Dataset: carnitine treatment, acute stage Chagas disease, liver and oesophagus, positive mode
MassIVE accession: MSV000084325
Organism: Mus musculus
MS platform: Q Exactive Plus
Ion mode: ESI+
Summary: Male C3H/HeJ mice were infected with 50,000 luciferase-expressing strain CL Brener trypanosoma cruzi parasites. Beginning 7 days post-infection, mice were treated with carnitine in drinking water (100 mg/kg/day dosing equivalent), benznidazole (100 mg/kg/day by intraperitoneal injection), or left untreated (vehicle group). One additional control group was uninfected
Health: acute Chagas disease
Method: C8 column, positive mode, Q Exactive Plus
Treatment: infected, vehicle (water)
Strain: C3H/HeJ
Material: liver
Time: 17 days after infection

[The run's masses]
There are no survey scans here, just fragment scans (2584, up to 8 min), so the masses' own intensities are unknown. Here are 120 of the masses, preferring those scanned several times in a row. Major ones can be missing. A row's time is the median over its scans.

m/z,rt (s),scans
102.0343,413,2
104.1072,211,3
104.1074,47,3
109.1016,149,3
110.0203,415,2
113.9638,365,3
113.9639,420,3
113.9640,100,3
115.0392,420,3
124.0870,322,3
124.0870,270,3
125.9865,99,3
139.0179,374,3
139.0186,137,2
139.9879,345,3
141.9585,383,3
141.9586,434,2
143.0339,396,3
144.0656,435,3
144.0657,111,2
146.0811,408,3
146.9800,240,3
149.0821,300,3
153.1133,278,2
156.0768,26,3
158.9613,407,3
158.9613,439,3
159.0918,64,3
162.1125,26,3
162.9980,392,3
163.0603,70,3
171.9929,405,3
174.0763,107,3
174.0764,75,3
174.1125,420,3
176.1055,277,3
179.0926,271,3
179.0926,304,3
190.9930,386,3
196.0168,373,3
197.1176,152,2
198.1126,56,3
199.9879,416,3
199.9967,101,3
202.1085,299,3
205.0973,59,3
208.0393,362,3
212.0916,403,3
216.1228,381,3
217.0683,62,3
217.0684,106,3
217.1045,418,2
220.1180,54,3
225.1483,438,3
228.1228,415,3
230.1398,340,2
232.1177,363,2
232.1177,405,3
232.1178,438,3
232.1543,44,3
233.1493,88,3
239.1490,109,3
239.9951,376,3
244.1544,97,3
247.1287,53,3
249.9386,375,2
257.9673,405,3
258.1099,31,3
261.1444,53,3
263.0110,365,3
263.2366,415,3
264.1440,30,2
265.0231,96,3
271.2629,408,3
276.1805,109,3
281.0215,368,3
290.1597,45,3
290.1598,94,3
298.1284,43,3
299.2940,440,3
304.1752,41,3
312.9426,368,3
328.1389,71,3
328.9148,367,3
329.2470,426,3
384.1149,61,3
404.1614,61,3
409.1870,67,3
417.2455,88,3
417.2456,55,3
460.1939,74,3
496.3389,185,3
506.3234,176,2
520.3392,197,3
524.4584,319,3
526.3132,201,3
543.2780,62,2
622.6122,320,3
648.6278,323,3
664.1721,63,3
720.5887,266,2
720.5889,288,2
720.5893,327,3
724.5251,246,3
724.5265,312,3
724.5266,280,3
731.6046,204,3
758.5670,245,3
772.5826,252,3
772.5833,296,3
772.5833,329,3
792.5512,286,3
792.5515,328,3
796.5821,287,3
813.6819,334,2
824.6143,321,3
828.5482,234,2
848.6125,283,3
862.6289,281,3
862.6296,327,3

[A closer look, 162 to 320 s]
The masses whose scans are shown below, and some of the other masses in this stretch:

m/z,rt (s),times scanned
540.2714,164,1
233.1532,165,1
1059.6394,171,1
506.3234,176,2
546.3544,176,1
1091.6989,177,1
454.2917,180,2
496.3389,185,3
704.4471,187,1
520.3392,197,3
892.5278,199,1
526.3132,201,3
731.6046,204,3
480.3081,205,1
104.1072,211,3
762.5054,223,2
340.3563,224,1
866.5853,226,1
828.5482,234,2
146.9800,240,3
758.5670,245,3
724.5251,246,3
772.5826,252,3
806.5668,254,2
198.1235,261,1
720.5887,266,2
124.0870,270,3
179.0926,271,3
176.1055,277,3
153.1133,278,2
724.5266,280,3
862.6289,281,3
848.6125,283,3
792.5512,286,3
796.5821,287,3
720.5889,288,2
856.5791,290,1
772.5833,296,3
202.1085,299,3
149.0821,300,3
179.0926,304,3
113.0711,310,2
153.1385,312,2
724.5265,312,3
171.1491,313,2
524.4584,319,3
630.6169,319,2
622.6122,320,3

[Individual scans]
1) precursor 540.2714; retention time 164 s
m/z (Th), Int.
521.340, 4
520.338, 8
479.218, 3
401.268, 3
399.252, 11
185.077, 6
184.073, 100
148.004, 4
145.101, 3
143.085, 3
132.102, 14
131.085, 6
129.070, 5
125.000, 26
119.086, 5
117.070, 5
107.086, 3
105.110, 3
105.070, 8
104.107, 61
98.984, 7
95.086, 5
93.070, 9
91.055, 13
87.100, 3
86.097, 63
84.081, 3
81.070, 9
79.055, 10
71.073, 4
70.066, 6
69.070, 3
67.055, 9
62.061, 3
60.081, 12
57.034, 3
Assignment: Candidate ion formulas, none certain: C27H43NO8P+ 0.73. If right, neutral C27H42NO8P, [M+H]+. Under C27H43NO8P+: peaks explained: 184.073 C5H15NO4P+, 132.102 C6H14NO2+, 131.085 C10H11+, 129.070 C10H9+, 125.000 C2H6O4P+, 119.086 C9H11+, 117.070 C9H9+, 105.070 C8H9+, 104.107 C5H14NO+, 98.984 H4O4P+, 95.086 C7H11+, 93.070 C7H9+, 91.055 C7H7+, 86.097 C5H12N+, 81.070 C6H9+, 79.055 C6H7+, 70.066 C4H8N+, 67.055 C5H7+, 60.081 C3H10N+. Precursor loses C2H8NO4P to 399.252.

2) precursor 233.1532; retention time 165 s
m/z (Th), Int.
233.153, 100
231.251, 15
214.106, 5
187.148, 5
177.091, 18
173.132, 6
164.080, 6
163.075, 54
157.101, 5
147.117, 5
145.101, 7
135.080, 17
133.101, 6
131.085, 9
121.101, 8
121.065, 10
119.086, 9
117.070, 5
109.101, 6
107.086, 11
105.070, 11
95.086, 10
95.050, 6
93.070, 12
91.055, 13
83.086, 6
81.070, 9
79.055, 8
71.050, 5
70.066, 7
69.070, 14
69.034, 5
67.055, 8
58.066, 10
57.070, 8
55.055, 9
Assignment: Precursor loses C4H8 to 177.091, C2H4O2 to 173.132. Low-mass fragments fit 173.132 C13H17+, 157.101 C12H13+, 147.117 C11H15+, 145.101 C11H13+, 133.101 C10H13+, 131.085 C10H11+, 121.101 C9H13+, 119.086 C9H11+, 117.070 C9H9+, 109.101 C8H13+, 107.086 C8H11+, 105.070 C8H9+, 95.086 C7H11+, 95.050 C6H7O+, 93.070 C7H9+, 91.055 C7H7+, 83.086 C6H11+, 81.070 C6H9+, 79.055 C6H7+, 71.050 C4H7O+, 70.066 C4H8N+, 69.070 C5H9+, 69.034 C4H5O+, 67.055 C5H7+, 58.066 C3H8N+, 57.070 C4H9+, 55.055 C4H7+.

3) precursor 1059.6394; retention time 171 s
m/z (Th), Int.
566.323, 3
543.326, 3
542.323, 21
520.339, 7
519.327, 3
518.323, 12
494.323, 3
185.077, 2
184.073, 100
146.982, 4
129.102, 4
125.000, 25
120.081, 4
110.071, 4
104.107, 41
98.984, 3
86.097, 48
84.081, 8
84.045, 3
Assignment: Tentatively the lipid LPE 22:4 (C27H48NO7P, [2M+H]+). This ion alone may not settle the call. Confidence 0.68.
Fragment ions: 518.323: C26H49NO7P+; 184.073: C5H15NO4P+; 129.102: C6H13N2O+; 125.000: C2H6O4P+; 120.081: C8H10N+; 104.107: C5H14NO+; 86.097: C5H12N+; 84.081: C5H10N+

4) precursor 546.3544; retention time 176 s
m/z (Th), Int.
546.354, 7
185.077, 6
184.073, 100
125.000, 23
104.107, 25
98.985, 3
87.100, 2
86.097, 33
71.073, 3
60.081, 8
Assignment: lysophosphatidylcholine; LPC 20:3; C28H52NO7P; [M+H]+. Double-bond position and branching are not determined.
Fragment ions: 546.354: C28H53NO7P+ precursor; 184.073: C5H15NO4P+; 125.000: C2H6O4P+; 104.107: C5H14NO+; 86.097: C5H12N+; 60.081: C3H10N+

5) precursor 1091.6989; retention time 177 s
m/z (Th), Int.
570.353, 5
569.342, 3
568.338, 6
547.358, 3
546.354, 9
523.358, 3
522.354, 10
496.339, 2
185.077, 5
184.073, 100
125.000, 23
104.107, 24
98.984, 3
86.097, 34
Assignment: Appears at about the same time as scan 4, and together they fit one molecule, C28H52NO7P, as [M+H]+ there and [2M+H]+ here. Tentatively the lipid LPC 20:3 (C28H52NO7P, [2M+H]+). This ion alone may not settle the call. Confidence 0.65.
Fragment ions: 184.073: C5H15NO4P+; 125.000: C2H6O4P+; 104.107: C5H14NO+; 86.097: C5H12N+

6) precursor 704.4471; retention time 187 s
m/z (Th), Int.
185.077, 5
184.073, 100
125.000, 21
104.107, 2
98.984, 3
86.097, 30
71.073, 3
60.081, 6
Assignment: Tentatively the lipid PC 28:3;O2 (C36H66NO10P, [M+H]+). Confidence 0.66.
Fragment ions: 184.073: C5H15NO4P+; 125.000: C2H6O4P+; 86.097: C5H12N+; 60.081: C3H10N+

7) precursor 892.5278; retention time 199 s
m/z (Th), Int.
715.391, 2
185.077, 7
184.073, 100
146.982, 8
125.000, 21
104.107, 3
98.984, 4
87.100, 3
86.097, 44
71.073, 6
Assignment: Tentative composition C46H80NNaO12P+. This ion alone may not settle the call. Confidence 0.65.
Fragment ions: 146.982: C2H5NaO4P+; 86.097: C5H12N+

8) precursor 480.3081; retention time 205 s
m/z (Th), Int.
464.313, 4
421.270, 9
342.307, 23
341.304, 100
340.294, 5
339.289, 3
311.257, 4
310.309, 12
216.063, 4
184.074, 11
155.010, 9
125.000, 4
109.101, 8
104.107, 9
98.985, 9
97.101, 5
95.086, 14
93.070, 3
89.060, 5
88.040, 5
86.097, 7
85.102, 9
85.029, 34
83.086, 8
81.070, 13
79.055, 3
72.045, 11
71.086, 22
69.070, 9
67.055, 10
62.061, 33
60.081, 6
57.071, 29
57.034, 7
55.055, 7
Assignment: Tentatively the lipid LPE 18:1 (C23H46NO7P, [M+H]+). Confidence 0.56.
Fragment ions: 421.270: C21H42O6P+ (C2H5NO lost); 341.304: C21H41O3+; 311.257: C19H35O3+; 216.063: C5H15NO6P+; 184.074: C5H15NO4P+; 155.010: C3H8O5P+; 109.101: C8H13+; 104.107: C5H14NO+; 98.985: H4O4P+; 97.101: C7H13+; 95.086: C7H11+; 89.060: C4H9O2+; 88.040: C3H6NO2+; 86.097: C5H12N+; 85.102: C6H13+; 85.029: C4H5O2+; 83.086: C6H11+; 81.070: C6H9+; 72.045: C3H6NO+; 71.086: C5H11+; 69.070: C5H9+; 67.055: C5H7+; 62.061: C2H8NO+; 60.081: C3H10N+; 57.071: C4H9+; 57.034: C3H5O+; 55.055: C4H7+

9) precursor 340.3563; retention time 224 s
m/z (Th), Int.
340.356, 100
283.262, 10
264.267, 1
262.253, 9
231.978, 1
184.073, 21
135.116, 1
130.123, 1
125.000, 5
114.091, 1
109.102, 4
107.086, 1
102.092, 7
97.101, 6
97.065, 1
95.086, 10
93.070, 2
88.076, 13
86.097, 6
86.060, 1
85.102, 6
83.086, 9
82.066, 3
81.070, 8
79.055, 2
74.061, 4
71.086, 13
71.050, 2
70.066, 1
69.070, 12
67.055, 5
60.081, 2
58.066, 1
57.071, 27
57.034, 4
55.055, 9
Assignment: Low-mass fragments fit 109.102 C8H13+, 97.101 C7H13+, 95.086 C7H11+, 93.070 C7H9+, 88.076 C4H10NO+, 86.097 C5H12N+, 85.102 C6H13+, 83.086 C6H11+, 82.066 C5H8N+, 81.070 C6H9+, 79.055 C6H7+, 74.061 C3H8NO+, 71.086 C5H11+, 71.050 C4H7O+, 69.070 C5H9+, 67.055 C5H7+, 60.081 C3H10N+, 57.071 C4H9+, 57.034 C3H5O+, 55.055 C4H7+.

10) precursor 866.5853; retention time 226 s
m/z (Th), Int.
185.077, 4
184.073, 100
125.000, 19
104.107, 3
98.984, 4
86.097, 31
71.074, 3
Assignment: Tentatively the lipid PC 40:6;O2 (C48H84NO10P, [M+H]+). Confidence 0.70.
Fragment ions: 184.073: C5H15NO4P+; 125.000: C2H6O4P+; 86.097: C5H12N+

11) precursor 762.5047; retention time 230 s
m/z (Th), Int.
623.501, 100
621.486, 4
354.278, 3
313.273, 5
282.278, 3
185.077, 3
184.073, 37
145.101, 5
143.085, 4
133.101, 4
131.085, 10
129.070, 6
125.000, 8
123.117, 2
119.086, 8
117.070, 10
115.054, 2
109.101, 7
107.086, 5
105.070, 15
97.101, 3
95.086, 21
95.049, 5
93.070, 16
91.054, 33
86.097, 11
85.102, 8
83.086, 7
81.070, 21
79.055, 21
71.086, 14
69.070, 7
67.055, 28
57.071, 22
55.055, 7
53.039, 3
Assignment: Likely the lipid PE 36:4 (C41H74NO8P, [M+Na]+). This ion alone may not settle the call. Confidence 0.80.
Fragment ions: 313.273: C19H37O3+; 145.101: C11H13+; 133.101: C10H13+; 131.085: C10H11+; 129.070: C10H9+; 119.086: C9H11+; 117.070: C9H9+; 109.101: C8H13+; 107.086: C8H11+; 105.070: C8H9+; 95.086: C7H11+; 95.049: C6H7O+; 93.070: C7H9+; 91.054: C7H7+; 86.097: C5H12N+; 85.102: C6H13+; 83.086: C6H11+; 81.070: C6H9+; 79.055: C6H7+; 71.086: C5H11+; 69.070: C5H9+; 67.055: C5H7+; 57.071: C4H9+; 55.055: C4H7+

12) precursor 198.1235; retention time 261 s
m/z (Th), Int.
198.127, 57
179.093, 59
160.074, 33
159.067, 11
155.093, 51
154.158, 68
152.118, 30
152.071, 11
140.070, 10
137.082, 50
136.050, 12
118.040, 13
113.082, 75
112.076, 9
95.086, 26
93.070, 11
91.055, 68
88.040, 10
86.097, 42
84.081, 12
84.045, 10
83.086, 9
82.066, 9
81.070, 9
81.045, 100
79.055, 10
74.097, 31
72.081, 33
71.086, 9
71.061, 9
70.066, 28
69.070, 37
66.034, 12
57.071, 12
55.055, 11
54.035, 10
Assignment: Precursor loses CH2O2 to 152.118. Low-mass fragments fit 155.093 C6H11N4O+, 152.118 C8H14N3+, 112.076 C6H10NO+, 95.086 C7H11+, 93.070 C7H9+, 91.055 C7H7+, 88.040 C3H6NO2+, 86.097 C5H12N+, 84.081 C5H10N+, 84.045 C4H6NO+, 83.086 C6H11+, 82.066 C5H8N+, 81.070 C6H9+, 81.045 C4H5N2+, 79.055 C6H7+, 74.097 C4H12N+, 72.081 C4H10N+, 71.086 C5H11+, 71.061 C3H7N2+, 70.066 C4H8N+, 69.070 C5H9+, 66.034 C4H4N+, 57.071 C4H9+, 55.055 C4H7+, 54.035 C3H4N+.

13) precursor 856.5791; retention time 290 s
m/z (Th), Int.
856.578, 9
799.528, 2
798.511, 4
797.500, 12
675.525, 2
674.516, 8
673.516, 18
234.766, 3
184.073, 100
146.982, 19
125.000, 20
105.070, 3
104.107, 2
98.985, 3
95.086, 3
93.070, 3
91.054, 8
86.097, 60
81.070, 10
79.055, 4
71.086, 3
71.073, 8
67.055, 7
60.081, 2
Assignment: Tentative composition C48H84NNaO8P+. Confidence 0.89. Class: Glycerophospholipids. This scan alone may not settle the call.
Fragment ions: 856.578: C48H84NNaO8P+ precursor; 146.982: C2H5NaO4P+; 91.054: C7H7+; 86.097: C5H12N+; 81.070: C6H9+; 67.055: C5H7+

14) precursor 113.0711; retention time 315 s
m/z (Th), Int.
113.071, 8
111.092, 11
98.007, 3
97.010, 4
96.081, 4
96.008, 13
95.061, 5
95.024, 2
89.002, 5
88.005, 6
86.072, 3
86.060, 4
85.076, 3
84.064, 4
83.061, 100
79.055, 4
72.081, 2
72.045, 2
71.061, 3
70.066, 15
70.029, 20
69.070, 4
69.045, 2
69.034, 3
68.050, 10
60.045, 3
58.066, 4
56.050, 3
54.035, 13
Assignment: Likely formula C5H8N2O ([M+H]+, ion C5H9N2O+). Confidence 0.87.
Fragment ions: 113.071: C5H9N2O+ precursor; 95.061: C5H7N2+ (H2O lost); 86.060: C4H8NO+ (HCN lost); 83.061: C4H7N2+ (CH2O lost); 70.066: C4H8N+ (HNCO lost); 70.029: C3H4NO+ (C2H5N lost); 68.050: C4H6N+ (CH3NO lost); 54.035: C3H4N+ (C2H5NO lost)

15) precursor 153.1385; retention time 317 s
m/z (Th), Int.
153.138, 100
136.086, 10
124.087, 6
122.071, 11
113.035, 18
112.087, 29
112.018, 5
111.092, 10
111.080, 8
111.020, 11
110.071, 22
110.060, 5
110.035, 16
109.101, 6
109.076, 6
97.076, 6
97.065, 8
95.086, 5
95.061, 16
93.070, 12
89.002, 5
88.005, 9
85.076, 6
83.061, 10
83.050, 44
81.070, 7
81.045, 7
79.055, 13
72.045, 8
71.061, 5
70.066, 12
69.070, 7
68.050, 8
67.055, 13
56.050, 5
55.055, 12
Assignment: The ion is C9H17N2+. This scan alone may not settle the call.

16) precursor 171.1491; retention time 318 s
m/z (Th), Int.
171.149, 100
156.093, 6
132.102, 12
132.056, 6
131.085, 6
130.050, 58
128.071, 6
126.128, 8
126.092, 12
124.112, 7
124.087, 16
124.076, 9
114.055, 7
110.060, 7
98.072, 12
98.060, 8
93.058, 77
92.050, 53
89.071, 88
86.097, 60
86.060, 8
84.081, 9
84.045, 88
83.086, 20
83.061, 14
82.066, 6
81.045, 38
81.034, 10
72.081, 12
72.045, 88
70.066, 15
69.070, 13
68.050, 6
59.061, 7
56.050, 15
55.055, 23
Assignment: Tentative composition C9H19N2O+. Confidence 0.57.
Fragment ions: 171.149: C9H19N2O+ precursor; 126.128: C8H16N+ (CH3NO lost); 126.092: C7H12NO+ (C2H7N lost); 124.112: C8H14N+ (CH5NO lost); 98.060: C5H8NO+ (C4H11N lost); 93.058: C6H7N+•; 92.050: C6H6N+; 89.071: C3H9N2O+ (C6H10 lost); 86.097: C5H12N+ (C4H7NO lost); 86.060: C4H8NO+ (C5H11N lost); 84.081: C5H10N+ (C4H9NO lost); 84.045: C4H6NO+ (C5H13N lost); 83.086: C6H11+ (C3H8N2O lost); 83.061: C4H7N2+ (C5H12O lost); 82.066: C5H8N+ (C4H11NO lost); 81.045: C4H5N2+; 81.034: C5H5O+; 72.081: C4H10N+ (C5H9NO lost); 72.045: C3H6NO+ (C6H13N lost); 70.066: C4H8N+; 69.070: C5H9+; 68.050: C4H6N+; 59.061: C2H7N2+; 56.050: C3H6N+; 55.055: C4H7+

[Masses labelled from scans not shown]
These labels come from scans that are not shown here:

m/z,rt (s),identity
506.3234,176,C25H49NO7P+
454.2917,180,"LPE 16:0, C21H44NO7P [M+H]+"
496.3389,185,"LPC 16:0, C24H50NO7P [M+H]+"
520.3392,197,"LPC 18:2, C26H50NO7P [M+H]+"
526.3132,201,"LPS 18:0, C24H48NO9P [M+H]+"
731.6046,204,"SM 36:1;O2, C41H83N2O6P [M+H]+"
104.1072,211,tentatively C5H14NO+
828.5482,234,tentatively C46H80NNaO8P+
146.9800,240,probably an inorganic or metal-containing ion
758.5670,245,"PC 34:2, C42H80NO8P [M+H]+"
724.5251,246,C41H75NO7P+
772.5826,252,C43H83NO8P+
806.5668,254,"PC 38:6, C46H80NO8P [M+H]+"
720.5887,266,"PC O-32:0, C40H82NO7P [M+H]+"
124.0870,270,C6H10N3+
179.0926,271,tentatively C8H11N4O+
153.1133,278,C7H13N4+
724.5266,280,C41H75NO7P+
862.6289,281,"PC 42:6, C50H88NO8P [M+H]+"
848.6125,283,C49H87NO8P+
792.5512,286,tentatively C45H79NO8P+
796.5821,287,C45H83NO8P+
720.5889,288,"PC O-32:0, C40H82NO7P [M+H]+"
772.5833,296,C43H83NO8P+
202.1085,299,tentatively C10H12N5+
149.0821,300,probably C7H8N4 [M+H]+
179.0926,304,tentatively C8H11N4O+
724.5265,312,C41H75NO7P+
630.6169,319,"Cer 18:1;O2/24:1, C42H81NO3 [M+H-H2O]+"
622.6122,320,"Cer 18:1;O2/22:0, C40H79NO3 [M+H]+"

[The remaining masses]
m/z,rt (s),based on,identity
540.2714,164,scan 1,unknown
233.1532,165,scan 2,unknown
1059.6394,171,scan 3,"tentatively LPE 22:4, C27H48NO7P [2M+H]+"
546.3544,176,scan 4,"LPC 20:3, C28H52NO7P [M+H]+"
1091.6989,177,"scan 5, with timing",probably [2M+H]+ of the molecule that gives 546.3544 (LPC 20:3)
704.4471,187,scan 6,"tentatively PC 28:3;O2, C36H66NO10P [M+H]+"
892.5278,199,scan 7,tentatively C46H80NNaO12P+
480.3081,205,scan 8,"tentatively LPE 18:1, C23H46NO7P [M+H]+"
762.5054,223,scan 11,"likely PE 36:4, C41H74NO8P [M+Na]+"
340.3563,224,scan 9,unknown
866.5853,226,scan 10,"tentatively PC 40:6;O2, C48H84NO10P [M+H]+"
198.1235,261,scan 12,unknown
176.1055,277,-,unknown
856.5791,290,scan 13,tentatively C48H84NNaO8P+
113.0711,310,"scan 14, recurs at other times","probably C5H8N2O [M+H]+ (perhaps background, or a peak's tail)"
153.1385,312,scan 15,probably C9H17N2+
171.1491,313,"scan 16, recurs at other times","tentatively C9H19N2O+ (perhaps background, or a peak's tail)"
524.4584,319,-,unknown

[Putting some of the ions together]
- At 176 s, 2 masses probably come from one molecule, LPC 20:3 (C28H52NO7P): 546.3544 [M+H]+ and 1091.6989 [2M+H]+.